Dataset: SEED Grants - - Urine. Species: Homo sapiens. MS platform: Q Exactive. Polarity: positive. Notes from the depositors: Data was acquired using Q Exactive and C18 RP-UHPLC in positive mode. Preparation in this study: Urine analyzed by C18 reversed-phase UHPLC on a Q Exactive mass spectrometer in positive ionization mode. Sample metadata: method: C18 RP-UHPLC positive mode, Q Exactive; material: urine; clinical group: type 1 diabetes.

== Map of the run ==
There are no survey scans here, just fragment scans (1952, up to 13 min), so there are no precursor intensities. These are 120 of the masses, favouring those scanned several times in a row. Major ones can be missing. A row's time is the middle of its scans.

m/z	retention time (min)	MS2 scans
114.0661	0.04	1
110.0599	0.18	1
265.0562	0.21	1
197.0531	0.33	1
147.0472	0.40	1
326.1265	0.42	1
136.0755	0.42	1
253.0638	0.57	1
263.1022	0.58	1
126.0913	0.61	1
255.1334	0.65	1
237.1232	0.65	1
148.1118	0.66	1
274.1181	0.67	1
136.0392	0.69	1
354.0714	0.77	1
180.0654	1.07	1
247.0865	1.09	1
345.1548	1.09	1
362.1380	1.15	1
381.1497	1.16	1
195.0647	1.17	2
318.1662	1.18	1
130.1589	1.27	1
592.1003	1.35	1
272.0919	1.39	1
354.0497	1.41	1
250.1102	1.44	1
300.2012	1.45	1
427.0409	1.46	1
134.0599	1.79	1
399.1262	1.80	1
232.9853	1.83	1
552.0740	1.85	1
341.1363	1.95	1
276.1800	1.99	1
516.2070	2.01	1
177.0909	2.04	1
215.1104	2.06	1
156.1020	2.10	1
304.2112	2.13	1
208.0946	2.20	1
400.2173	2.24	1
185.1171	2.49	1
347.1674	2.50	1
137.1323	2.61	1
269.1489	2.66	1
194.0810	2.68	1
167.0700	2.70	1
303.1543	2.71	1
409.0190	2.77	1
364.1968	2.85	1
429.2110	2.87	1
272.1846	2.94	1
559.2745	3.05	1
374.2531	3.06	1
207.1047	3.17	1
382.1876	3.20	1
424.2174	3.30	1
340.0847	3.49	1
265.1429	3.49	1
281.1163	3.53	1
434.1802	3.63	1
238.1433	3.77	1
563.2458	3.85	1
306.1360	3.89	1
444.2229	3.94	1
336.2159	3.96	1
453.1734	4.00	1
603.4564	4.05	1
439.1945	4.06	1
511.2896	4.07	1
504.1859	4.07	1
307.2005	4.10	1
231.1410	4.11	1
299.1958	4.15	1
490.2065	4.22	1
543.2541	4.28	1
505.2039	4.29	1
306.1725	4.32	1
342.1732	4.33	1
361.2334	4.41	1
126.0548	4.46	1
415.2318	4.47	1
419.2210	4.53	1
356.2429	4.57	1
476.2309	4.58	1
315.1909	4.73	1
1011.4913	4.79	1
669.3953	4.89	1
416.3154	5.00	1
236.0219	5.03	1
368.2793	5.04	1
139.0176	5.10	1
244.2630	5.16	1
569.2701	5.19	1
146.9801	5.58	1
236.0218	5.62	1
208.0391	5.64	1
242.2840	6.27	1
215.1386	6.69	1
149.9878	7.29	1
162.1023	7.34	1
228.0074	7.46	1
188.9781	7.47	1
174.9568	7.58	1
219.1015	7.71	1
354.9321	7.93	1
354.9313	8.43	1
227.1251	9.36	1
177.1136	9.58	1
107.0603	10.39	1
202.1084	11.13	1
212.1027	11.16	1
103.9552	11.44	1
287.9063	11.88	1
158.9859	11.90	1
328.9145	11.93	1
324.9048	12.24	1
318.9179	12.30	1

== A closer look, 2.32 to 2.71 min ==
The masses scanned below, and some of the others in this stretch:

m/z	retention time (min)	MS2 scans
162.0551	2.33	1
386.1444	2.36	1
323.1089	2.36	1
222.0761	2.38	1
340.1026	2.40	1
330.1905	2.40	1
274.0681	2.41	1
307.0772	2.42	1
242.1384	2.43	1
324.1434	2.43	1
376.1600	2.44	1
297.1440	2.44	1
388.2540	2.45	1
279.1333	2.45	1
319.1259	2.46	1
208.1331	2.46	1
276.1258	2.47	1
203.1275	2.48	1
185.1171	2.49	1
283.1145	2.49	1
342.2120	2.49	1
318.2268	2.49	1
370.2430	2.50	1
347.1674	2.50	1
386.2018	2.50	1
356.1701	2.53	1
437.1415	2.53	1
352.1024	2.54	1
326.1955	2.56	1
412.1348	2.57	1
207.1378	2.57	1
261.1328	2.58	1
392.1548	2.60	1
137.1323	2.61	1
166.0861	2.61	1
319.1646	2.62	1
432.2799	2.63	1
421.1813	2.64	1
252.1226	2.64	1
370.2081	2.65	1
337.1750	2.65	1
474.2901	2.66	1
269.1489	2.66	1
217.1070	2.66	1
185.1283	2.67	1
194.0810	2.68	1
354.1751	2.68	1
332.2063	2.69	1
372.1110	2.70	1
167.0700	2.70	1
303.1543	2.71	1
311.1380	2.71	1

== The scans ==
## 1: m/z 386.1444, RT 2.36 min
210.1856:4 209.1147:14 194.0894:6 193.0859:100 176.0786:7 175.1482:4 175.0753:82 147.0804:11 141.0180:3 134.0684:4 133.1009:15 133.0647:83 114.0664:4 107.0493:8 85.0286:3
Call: Likely formula C17H20O9 ([M+NH4]+, ion C17H24NO9+).
Peak formulas, by exact mass:
- 193.0859: C11H13O3+ loss of C6H11NO6
- 175.0753: C11H11O2+
- 147.0804: C10H11O+
- 133.1009: C10H13+
- 133.0647: C9H9O+
- 107.0493: C7H7O+

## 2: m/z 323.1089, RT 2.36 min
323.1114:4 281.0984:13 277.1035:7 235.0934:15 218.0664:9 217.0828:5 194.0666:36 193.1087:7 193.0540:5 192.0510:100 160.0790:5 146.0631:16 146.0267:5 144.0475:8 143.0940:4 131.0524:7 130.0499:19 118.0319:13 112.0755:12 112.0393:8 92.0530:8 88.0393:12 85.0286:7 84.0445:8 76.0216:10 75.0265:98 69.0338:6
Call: Likely formula C12H22N2O4S2 ([M+H]+, ion C12H23N2O4S2+). Likely class: Carboxylic acids and derivatives.
Peak formulas, by exact mass:
- 323.1114: precursor
- 281.0984: C10H21N2O3S2+ loss of C2H2O
- 277.1035: C11H21N2O2S2+ loss of CH2O2
- 235.0934: C9H19N2OS2+ loss of C3H4O3
- 218.0664: C9H16NOS2+ loss of C3H7NO3
- 217.0828: C9H17N2S2+ loss of C3H6O4
- 194.0666: C7H16NOS2+ loss of C5H7NO3
- 193.1087: C9H21S2+ loss of C3H2N2O4
- 192.0510: C7H14NOS2+ loss of C5H9NO3
- 160.0790: C7H14NOS+ loss of C5H9NO3S
- 146.0631: C6H12NOS+ loss of C6H11NO3S
- 146.0267: C5H8NO2S+ loss of C7H15NO2S
- 144.0475: C6H10NOS+ loss of C6H13NO3S
- 130.0499: C5H8NO3+ loss of C7H15NOS2
- 118.0319: C4H8NOS+
- 112.0755: C6H10NO+
- 112.0393: C5H6NO2+
- 92.0530: C3H10NS+
- 88.0393: C3H6NO2+
- 85.0286: C4H5O2+
- 84.0445: C4H6NO+
- 76.0216: C2H6NS+
- 75.0265: C3H7S+
- 69.0338: C4H5O+
Ranked candidates for C12H22N2O4S2 [M+H]+:
- CSCCNC(=O)CC(C)SCC(NC(C)=O)C(=O)O (in silico), p=0.13
- something else, p=0.87

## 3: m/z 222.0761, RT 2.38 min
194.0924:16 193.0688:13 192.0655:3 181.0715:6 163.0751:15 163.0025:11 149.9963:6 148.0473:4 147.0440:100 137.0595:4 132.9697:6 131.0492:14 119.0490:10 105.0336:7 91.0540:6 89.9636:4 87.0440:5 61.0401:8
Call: Ion formula C11H12NO4+; adduct and structure open.
Peak formulas, by exact mass:
- 163.0751: C10H11O2+ loss of CHNO2
- 147.0440: C9H7O2+ loss of C2H5NO2
- 137.0595: C8H9O2+ loss of C3H3NO2
- 131.0492: C9H7O+ loss of C2H5NO3
- 119.0490: C8H7O+ loss of C3H5NO3
- 105.0336: C7H5O+ loss of C4H7NO3
- 91.0540: C7H7+ loss of C4H5NO4
- 87.0440: C4H7O2+ loss of C7H5NO2

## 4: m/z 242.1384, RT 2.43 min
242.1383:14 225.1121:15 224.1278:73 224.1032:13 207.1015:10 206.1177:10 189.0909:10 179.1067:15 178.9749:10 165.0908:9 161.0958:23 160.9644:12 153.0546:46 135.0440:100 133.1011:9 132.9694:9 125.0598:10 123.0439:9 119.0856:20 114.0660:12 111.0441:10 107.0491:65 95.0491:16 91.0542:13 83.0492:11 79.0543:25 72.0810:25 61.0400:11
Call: Ion formula C12H20NO4+; adduct and structure open.
Peak formulas, by exact mass:
- 242.1383: precursor
- 225.1121: C12H17O4+ loss of NH3
- 224.1278: C12H18NO3+ loss of H2O
- 224.1032: C12H16O4+•
- 207.1015: C12H15O3+ loss of H2O + NH3
- 206.1177: C12H16NO2+ loss of 2 H2O
- 189.0909: C12H13O2+ loss of 2 H2O + NH3
- 179.1067: C11H15O2+ loss of CH5NO2
- 165.0908: C10H13O2+ loss of C2H7NO2
- 161.0958: C11H13O+
- 153.0546: C8H9O3+ loss of C4H11NO
- 133.1011: C10H13+ loss of C2H7NO4
- 125.0598: C7H9O2+ loss of C5H11NO2
- 123.0439: C7H7O2+ loss of C5H13NO2
- 119.0856: C9H11+ loss of C3H9NO4
- 111.0441: C6H7O2+ loss of C6H13NO2
- 107.0491: C7H7O+ loss of C5H13NO3
- 95.0491: C6H7O+ loss of C6H13NO3
- 91.0542: C7H7+ loss of C5H13NO4
- 83.0492: C5H7O+ loss of C7H13NO3
- 79.0543: C6H7+ loss of C6H13NO4
- 72.0810: C4H10N+ loss of C8H10O4

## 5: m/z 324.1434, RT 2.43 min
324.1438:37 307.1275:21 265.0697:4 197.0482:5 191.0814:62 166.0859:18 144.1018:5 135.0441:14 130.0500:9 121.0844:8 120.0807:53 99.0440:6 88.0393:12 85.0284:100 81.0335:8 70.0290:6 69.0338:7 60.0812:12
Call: Ion formula C16H22NO6+; adduct and structure open.
Peak formulas, by exact mass:
- 324.1438: precursor
- 265.0697: C13H13O6+ loss of C3H9N
- 166.0859: C9H12NO2+ loss of C7H10O4
- 144.1018: C7H14NO2+ loss of C9H8O4
- 135.0441: C8H7O2+ loss of C8H15NO4
- 130.0500: C5H8NO3+ loss of C11H14O3
- 120.0807: C8H10N+
- 99.0440: C5H7O2+
- 88.0393: C3H6NO2+
- 85.0284: C4H5O2+
- 81.0335: C5H5O+
- 70.0290: C3H4NO+
- 69.0338: C4H5O+
- 60.0812: C3H10N+

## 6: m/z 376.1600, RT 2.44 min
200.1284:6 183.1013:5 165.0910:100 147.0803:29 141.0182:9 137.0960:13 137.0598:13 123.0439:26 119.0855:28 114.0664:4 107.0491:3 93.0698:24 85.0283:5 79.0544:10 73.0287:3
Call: Likely formula C16H22O9 ([M+NH4]+, ion C16H26NO9+).
Peak formulas, by exact mass:
- 200.1284: C10H18NO3+ loss of C6H8O6
- 183.1013: C10H15O3+ loss of C6H11NO6
- 165.0910: C10H13O2+
- 147.0803: C10H11O+
- 141.0182: C6H5O4+
- 137.0960: C9H13O+
- 137.0598: C8H9O2+
- 123.0439: C7H7O2+
- 119.0855: C9H11+
- 93.0698: C7H9+
- 85.0283: C4H5O2+
- 79.0544: C6H7+

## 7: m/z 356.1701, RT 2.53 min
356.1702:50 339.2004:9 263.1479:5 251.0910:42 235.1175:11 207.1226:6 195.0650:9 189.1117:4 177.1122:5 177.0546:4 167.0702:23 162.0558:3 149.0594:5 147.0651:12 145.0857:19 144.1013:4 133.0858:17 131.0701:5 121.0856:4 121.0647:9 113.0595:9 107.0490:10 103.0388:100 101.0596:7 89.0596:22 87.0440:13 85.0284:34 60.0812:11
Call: Best ion formula, uncertain: C17H26NO7+.
Peak formulas, by exact mass:
- 356.1702: precursor
- 263.1479: C12H23O6+ loss of C5H3NO
- 251.0910: C13H15O5+ loss of C4H11NO2
- 235.1175: C10H19O6+ loss of C7H7NO
- 207.1226: C9H19O5+ loss of C8H7NO2
- 195.0650: C10H11O4+ loss of C7H15NO3
- 189.1117: C9H17O4+ loss of C8H9NO3
- 177.1122: C8H17O4+ loss of C9H9NO3
- 177.0546: C10H9O3+ loss of C7H17NO4
- 167.0702: C9H11O3+ loss of C8H15NO4
- 149.0594: C9H9O2+
- 147.0651: C6H11O4+
- 145.0857: C7H13O3+
- 144.1013: C7H14NO2+
- 133.0858: C6H13O3+
- 131.0701: C6H11O3+
- 121.0856: C5H13O3+
- 121.0647: C8H9O+
- 113.0595: C6H9O2+
- 107.0490: C7H7O+
- 103.0388: C4H7O3+
- 101.0596: C5H9O2+
- 89.0596: C4H9O2+
- 87.0440: C4H7O2+
- 85.0284: C4H5O2+
- 60.0812: C3H10N+

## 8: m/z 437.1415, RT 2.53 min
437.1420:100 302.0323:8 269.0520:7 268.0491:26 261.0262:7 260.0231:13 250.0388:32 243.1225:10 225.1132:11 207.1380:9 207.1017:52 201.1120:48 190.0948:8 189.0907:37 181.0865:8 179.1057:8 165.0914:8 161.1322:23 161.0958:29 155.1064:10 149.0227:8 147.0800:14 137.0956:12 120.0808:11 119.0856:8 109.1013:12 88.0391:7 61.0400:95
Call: Small ions: 165.0914 C10H13O2+, 161.1322 C12H17+, 155.1064 C9H15O2+, 120.0808 C8H10N+, 119.0856 C9H11+, 109.1013 C8H13+, 88.0391 C3H6NO2+. No formula scored well. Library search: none.

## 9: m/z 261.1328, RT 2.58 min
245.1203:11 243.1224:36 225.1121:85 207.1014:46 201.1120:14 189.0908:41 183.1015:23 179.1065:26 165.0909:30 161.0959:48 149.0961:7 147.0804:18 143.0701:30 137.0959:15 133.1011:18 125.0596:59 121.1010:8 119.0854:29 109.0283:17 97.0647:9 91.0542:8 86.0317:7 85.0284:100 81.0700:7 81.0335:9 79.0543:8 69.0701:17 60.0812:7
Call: Likely formula C12H20O6 ([M+H]+, ion C12H21O6+).
Peak formulas, by exact mass:
- 243.1224: C12H19O5+ loss of H2O
- 225.1121: C12H17O4+ loss of 2 H2O
- 207.1014: C12H15O3+ loss of 3 H2O
- 201.1120: C10H17O4+ loss of C2H4O2
- 189.0908: C12H13O2+
- 183.1015: C10H15O3+ loss of C2H6O3
- 179.1065: C11H15O2+
- 165.0909: C10H13O2+
- 161.0959: C11H13O+
- 149.0961: C10H13O+
- 147.0804: C10H11O+
- 143.0701: C7H11O3+ loss of C5H10O3
- 137.0959: C9H13O+ loss of C3H8O5
- 133.1011: C10H13+
- 125.0596: C7H9O2+ loss of C5H12O4
- 121.1010: C9H13+ loss of C3H8O6
- 119.0854: C9H11+
- 109.0283: C6H5O2+
- 97.0647: C6H9O+ loss of C6H12O5
- 91.0542: C7H7+
- 85.0284: C4H5O2+ loss of C8H16O4
- 81.0700: C6H9+ loss of C6H12O6
- 81.0335: C5H5O+ loss of C7H16O5
- 79.0543: C6H7+ loss of C6H14O6
- 69.0701: C5H9+ loss of C7H12O6

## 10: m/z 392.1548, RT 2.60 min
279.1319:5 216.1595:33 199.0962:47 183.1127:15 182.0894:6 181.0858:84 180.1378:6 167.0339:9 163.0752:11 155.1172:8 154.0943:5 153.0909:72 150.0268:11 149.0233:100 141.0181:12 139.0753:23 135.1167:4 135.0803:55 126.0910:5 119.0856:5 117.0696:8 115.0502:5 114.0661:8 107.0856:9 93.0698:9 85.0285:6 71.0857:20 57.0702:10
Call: Ion formula C16H26NO10+; adduct and structure open.
Peak formulas, by exact mass:
- 216.1595: C11H22NO3+ loss of C5H4O7
- 199.0962: C10H15O4+ loss of C6H11NO6
- 181.0858: C10H13O3+
- 180.1378: C11H18NO+
- 167.0339: C8H7O4+
- 163.0752: C10H11O2+
- 153.0909: C9H13O2+
- 149.0233: C8H5O3+
- 141.0181: C6H5O4+
- 139.0753: C8H11O2+
- 135.1167: C10H15+
- 135.0803: C9H11O+
- 119.0856: C9H11+
- 117.0696: C9H9+
- 107.0856: C8H11+
- 93.0698: C7H9+
- 85.0285: C4H5O2+
- 71.0857: C5H11+
- 57.0702: C4H9+

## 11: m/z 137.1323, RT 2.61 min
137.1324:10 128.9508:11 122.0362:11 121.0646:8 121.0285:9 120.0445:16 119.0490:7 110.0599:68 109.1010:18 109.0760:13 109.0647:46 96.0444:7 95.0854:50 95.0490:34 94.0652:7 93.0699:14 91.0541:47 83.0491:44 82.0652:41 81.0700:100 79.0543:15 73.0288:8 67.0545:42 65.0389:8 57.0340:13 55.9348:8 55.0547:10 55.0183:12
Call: Ion formula C10H17+; adduct and structure open.

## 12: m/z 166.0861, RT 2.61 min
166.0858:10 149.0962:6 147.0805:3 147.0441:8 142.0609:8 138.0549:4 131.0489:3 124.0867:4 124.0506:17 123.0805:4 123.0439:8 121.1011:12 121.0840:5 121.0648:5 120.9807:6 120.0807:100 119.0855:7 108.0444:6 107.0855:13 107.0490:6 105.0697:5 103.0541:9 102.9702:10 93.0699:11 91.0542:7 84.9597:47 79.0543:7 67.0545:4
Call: Likely formula C9H11NO2 ([M+H]+, ion C9H12NO2+).
Peak formulas, by exact mass:
- 166.0858: precursor
- 123.0439: C7H7O2+ loss of C2H5N
- 121.0648: C8H9O+ loss of CH3NO
- 120.0807: C8H10N+ loss of CH2O2
- 108.0444: C6H6NO+ loss of C3H6O
- 107.0855: C8H11+ loss of CHNO2
- 107.0490: C7H7O+ loss of C2H5NO
- 105.0697: C8H9+ loss of CH3NO2
- 103.0541: C8H7+ loss of CH5NO2
- 93.0699: C7H9+ loss of C2H3NO2
- 91.0542: C7H7+ loss of C2H5NO2
- 79.0543: C6H7+ loss of C3H5NO2
Ranked candidates for C9H11NO2 [M+H]+:
- Phenylalanine, NC(Cc1ccccc1)C(=O)O, p=0.11
- something else, p=0.89

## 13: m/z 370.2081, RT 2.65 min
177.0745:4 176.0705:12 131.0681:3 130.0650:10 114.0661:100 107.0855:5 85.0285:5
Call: Small ions: 130.0650 C9H8N+, 114.0661 C4H8N3O+, 107.0855 C8H11+, 85.0285 C4H5O2+. Tentative formulas, best first: C16H28N5O5+, score 0.18. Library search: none.

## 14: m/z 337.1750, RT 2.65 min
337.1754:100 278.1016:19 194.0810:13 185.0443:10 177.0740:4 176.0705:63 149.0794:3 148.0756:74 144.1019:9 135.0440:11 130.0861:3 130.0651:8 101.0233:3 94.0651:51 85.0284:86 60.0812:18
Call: Likely formula C17H24N2O5 ([M+H]+, ion C17H25N2O5+).
Peak formulas, by exact mass:
- 337.1754: precursor
- 278.1016: C14H16NO5+ loss of C3H9N
- 194.0810: C10H12NO3+ loss of C7H13NO2
- 185.0443: C8H9O5+ loss of C9H16N2
- 176.0705: C10H10NO2+ loss of C7H15NO3
- 148.0756: C9H10NO+ loss of C8H15NO4
- 144.1019: C7H14NO2+ loss of C10H11NO3
- 135.0440: C8H7O2+
- 130.0651: C9H8N+
- 94.0651: C6H8N+
- 85.0284: C4H5O2+
- 60.0812: C3H10N+
Ranked candidates for C17H24N2O5 [M+H]+:
- C[N+](C)(C)CC(CC(=O)[O-])OC(=O)CCC(=O)Nc1ccccc1 (in silico), p=0.22
- something else, p=0.78

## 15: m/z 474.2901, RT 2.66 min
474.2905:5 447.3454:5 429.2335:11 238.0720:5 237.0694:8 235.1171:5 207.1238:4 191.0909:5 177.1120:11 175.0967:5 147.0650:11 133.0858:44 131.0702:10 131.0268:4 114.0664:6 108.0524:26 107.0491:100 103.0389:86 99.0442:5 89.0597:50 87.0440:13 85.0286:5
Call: Likely formula C20H40O11 ([M+NH4]+, ion C20H44NO11+).
Peak formulas, by exact mass:
- 474.2905: precursor
- 429.2335: C18H37O11+ loss of C2H7N
- 235.1171: C10H19O6+
- 191.0909: C8H15O5+
- 177.1120: C8H17O4+
- 175.0967: C8H15O4+
- 147.0650: C6H11O4+
- 133.0858: C6H13O3+
- 131.0702: C6H11O3+
- 107.0491: C7H7O+
- 103.0389: C4H7O3+
- 99.0442: C5H7O2+
- 89.0597: C4H9O2+
- 87.0440: C4H7O2+
- 85.0286: C4H5O2+
Ranked candidates for C20H40O11 [M+NH4]+:
- CCOC(=O)COCCOCCOCCOCCOCCOCCOCCOCCO (in silico), p=0.19
- something else, p=0.81

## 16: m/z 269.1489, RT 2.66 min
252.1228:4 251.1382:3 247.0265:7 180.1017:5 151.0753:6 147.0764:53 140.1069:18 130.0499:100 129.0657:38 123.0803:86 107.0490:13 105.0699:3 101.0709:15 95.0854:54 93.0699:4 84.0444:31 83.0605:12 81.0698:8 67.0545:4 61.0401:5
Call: Likely formula C13H20N2O4 ([M+H]+, ion C13H21N2O4+). Likely class: Carboxylic acids and derivatives.
Peak formulas, by exact mass:
- 180.1017: C10H14NO2+ loss of C3H7NO2
- 151.0753: C9H11O2+ loss of C4H10N2O2
- 147.0764: C5H11N2O3+ loss of C8H10O
- 140.1069: C8H14NO+ loss of C5H7NO3
- 130.0499: C5H8NO3+ loss of C8H13NO
- 129.0657: C5H9N2O2+ loss of C8H12O2
- 123.0803: C8H11O+ loss of C5H10N2O3
- 107.0490: C7H7O+ loss of C6H14N2O3
- 101.0709: C4H9N2O+ loss of C9H12O3
- 95.0854: C7H11+ loss of C6H10N2O4
- 84.0444: C4H6NO+ loss of C9H15NO3
- 83.0605: C4H7N2+ loss of C9H14O4
- 81.0698: C6H9+ loss of C7H12N2O4
- 67.0545: C5H7+

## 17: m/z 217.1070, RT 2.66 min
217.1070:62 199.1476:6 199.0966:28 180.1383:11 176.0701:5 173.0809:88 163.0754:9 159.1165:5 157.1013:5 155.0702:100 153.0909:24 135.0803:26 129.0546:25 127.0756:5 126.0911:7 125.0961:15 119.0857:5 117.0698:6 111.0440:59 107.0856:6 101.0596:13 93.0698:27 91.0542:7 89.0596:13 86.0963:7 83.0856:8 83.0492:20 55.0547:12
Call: Best ion formula, uncertain: C10H17O5+.
Peak formulas, by exact mass:
- 217.1070: precursor
- 199.0966: C10H15O4+ loss of H2O
- 173.0809: C8H13O4+ loss of C2H4O
- 163.0754: C10H11O2+ loss of 3 H2O
- 155.0702: C8H11O3+ loss of C2H6O2
- 153.0909: C9H13O2+ loss of CH2O2 + H2O
- 135.0803: C9H11O+
- 129.0546: C6H9O3+ loss of C4H8O2
- 127.0756: C7H11O2+ loss of C3H6O3
- 125.0961: C8H13O+ loss of C2H4O4
- 119.0857: C9H11+
- 117.0698: C9H9+
- 111.0440: C6H7O2+ loss of C4H10O3
- 107.0856: C8H11+ loss of C2H6O5
- 101.0596: C5H9O2+ loss of C5H8O3
- 93.0698: C7H9+ loss of C3H8O5
- 91.0542: C7H7+
- 89.0596: C4H9O2+ loss of C6H8O3
- 83.0856: C6H11+ loss of C4H6O5
- 83.0492: C5H7O+ loss of C5H10O4
- 55.0547: C4H7+ loss of C6H10O5

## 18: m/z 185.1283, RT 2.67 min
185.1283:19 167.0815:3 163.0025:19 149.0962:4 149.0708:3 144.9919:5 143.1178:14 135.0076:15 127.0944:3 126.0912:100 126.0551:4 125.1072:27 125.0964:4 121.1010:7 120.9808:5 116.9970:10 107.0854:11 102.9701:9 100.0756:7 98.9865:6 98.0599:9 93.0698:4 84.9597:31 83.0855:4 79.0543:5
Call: Likely formula C9H16N2O2 ([M+H]+, ion C9H17N2O2+).
Peak formulas, by exact mass:
- 185.1283: precursor
- 143.1178: C7H15N2O+ loss of C2H2O
- 126.0912: C7H12NO+ loss of C2H5NO
- 125.1072: C7H13N2+ loss of C2H4O2
- 125.0964: C8H13O+ loss of CH4N2O
- 107.0854: C8H11+ loss of CH6N2O2
- 100.0756: C5H10NO+ loss of C4H7NO
- 98.0599: C5H8NO+ loss of C4H9NO
- 93.0698: C7H9+ loss of C2H8N2O2
- 83.0855: C6H11+ loss of C3H6N2O2
- 79.0543: C6H7+ loss of C3H10N2O2
Ranked candidates for C9H16N2O2 [M+H]+:
- N-[3-(2-oxopyrrolidin-1-yl)propyl]acetamide, CC(=O)NCCCN1CCCC1=O, p=0.46
- something else, p=0.54

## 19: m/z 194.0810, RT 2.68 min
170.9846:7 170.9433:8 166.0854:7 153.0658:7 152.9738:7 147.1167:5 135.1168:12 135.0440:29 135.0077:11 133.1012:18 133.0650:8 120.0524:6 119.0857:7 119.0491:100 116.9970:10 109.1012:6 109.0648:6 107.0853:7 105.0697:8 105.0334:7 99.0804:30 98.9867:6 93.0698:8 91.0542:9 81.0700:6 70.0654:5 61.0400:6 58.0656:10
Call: Likely formula C10H11NO3 ([M+H]+, ion C10H12NO3+).
Peak formulas, by exact mass:
- 166.0854: C9H12NO2+ loss of CO
- 135.0440: C8H7O2+ loss of C2H5NO
- 133.0650: C9H9O+ loss of CH3NO2
- 119.0857: C9H11+ loss of CHNO3
- 119.0491: C8H7O+ loss of C2H5NO2
- 109.0648: C7H9O+ loss of C3H3NO2
- 107.0853: C8H11+ loss of C2HNO3
- 105.0697: C8H9+ loss of C2H3NO3
- 105.0334: C7H5O+ loss of C3H7NO2
- 93.0698: C7H9+ loss of C3H3NO3
- 91.0542: C7H7+ loss of C3H5NO3
- 81.0700: C6H9+ loss of C4H3NO3
- 70.0654: C4H8N+ loss of C6H4O3
- 58.0656: C3H8N+ loss of C7H4O3

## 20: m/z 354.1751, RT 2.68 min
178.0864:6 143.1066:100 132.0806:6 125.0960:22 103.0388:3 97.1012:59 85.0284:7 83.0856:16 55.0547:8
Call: Likely formula C14H24O9 ([M+NH4]+, ion C14H28NO9+).
Peak formulas, by exact mass:
- 178.0864: C10H12NO2+
- 143.1066: C8H15O2+
- 125.0960: C8H13O+
- 97.1012: C7H13+
- 85.0284: C4H5O2+
- 83.0856: C6H11+
- 55.0547: C4H7+

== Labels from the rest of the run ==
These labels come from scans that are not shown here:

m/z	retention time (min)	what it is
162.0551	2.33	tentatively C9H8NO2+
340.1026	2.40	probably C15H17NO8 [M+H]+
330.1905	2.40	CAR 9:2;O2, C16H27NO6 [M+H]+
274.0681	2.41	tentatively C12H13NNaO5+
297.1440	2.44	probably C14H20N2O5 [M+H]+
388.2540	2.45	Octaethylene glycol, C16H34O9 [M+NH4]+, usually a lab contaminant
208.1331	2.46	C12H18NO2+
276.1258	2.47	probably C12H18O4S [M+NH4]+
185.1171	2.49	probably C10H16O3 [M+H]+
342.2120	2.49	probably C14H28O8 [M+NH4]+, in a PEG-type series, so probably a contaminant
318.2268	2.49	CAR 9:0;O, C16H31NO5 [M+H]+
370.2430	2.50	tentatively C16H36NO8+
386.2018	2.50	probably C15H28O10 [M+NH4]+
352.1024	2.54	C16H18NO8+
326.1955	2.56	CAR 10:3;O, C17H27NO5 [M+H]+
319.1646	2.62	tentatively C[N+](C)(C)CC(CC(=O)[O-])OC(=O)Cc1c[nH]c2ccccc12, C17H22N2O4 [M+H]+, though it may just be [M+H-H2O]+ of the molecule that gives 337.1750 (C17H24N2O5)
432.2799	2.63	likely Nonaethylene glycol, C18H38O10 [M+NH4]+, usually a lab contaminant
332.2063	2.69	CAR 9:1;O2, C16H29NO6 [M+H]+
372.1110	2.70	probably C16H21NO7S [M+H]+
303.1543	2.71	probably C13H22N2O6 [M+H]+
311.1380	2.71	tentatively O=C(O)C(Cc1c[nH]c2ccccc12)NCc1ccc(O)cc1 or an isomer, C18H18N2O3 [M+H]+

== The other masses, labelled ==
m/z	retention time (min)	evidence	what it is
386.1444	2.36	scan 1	probably C17H20O9 [M+NH4]+
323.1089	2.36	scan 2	probably C12H22N2O4S2 [M+H]+
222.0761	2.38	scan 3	C11H12NO4+
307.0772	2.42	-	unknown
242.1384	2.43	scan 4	C12H20NO4+
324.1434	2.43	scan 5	C16H22NO6+
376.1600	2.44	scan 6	probably C16H22O9 [M+NH4]+
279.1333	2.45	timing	probably [M+H-H2O]+ of the molecule that gives 297.1440 (C14H20N2O5)
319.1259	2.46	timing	probably [M+Na]+ of the molecule that gives 297.1440 (C14H20N2O5)
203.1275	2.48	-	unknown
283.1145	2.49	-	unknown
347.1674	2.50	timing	probably [M+Na]+ of the molecule that gives 342.2120 (C14H28O8), in a PEG-type series, so probably a contaminant
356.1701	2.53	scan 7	tentatively C17H26NO7+
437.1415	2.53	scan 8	unknown
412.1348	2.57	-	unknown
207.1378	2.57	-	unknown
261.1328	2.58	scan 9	probably C12H20O6 [M+H]+
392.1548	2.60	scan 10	C16H26NO10+
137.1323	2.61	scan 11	probably C10H17+
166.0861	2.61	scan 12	probably C9H11NO2 [M+H]+
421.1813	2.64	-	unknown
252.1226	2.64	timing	probably [M+H-NH3]+ of the molecule that gives 269.1489 (C13H20N2O4)
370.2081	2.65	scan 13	unknown
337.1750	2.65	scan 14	probably C17H24N2O5 [M+H]+
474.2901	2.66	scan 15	probably C20H40O11 [M+NH4]+, in a PEG-type series, so probably a contaminant
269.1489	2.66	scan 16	probably C13H20N2O4 [M+H]+
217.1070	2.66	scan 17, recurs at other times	tentatively C10H17O5+ (perhaps background, or a peak's tail)
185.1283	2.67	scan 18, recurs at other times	probably C9H16N2O2 [M+H]+ (perhaps background, or a peak's tail)
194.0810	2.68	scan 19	probably C10H11NO3 [M+H]+
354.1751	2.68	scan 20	probably C14H24O9 [M+NH4]+
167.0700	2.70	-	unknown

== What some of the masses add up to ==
- At 2.44 min, 3 masses probably come from one molecule, C14H20N2O5: 297.1440 [M+H]+, 319.1259 [M+Na]+ and 279.1333 [M+H-H2O]+.
- At 2.49 min, 2 masses probably come from one molecule, C14H28O8, in a PEG-type series, so probably a contaminant: 342.2120 [M+NH4]+ and 347.1674 [M+Na]+.
- At 2.66 min, 2 masses probably come from one molecule, C13H20N2O4: 269.1489 [M+H]+ and 252.1226 [M+H-NH3]+.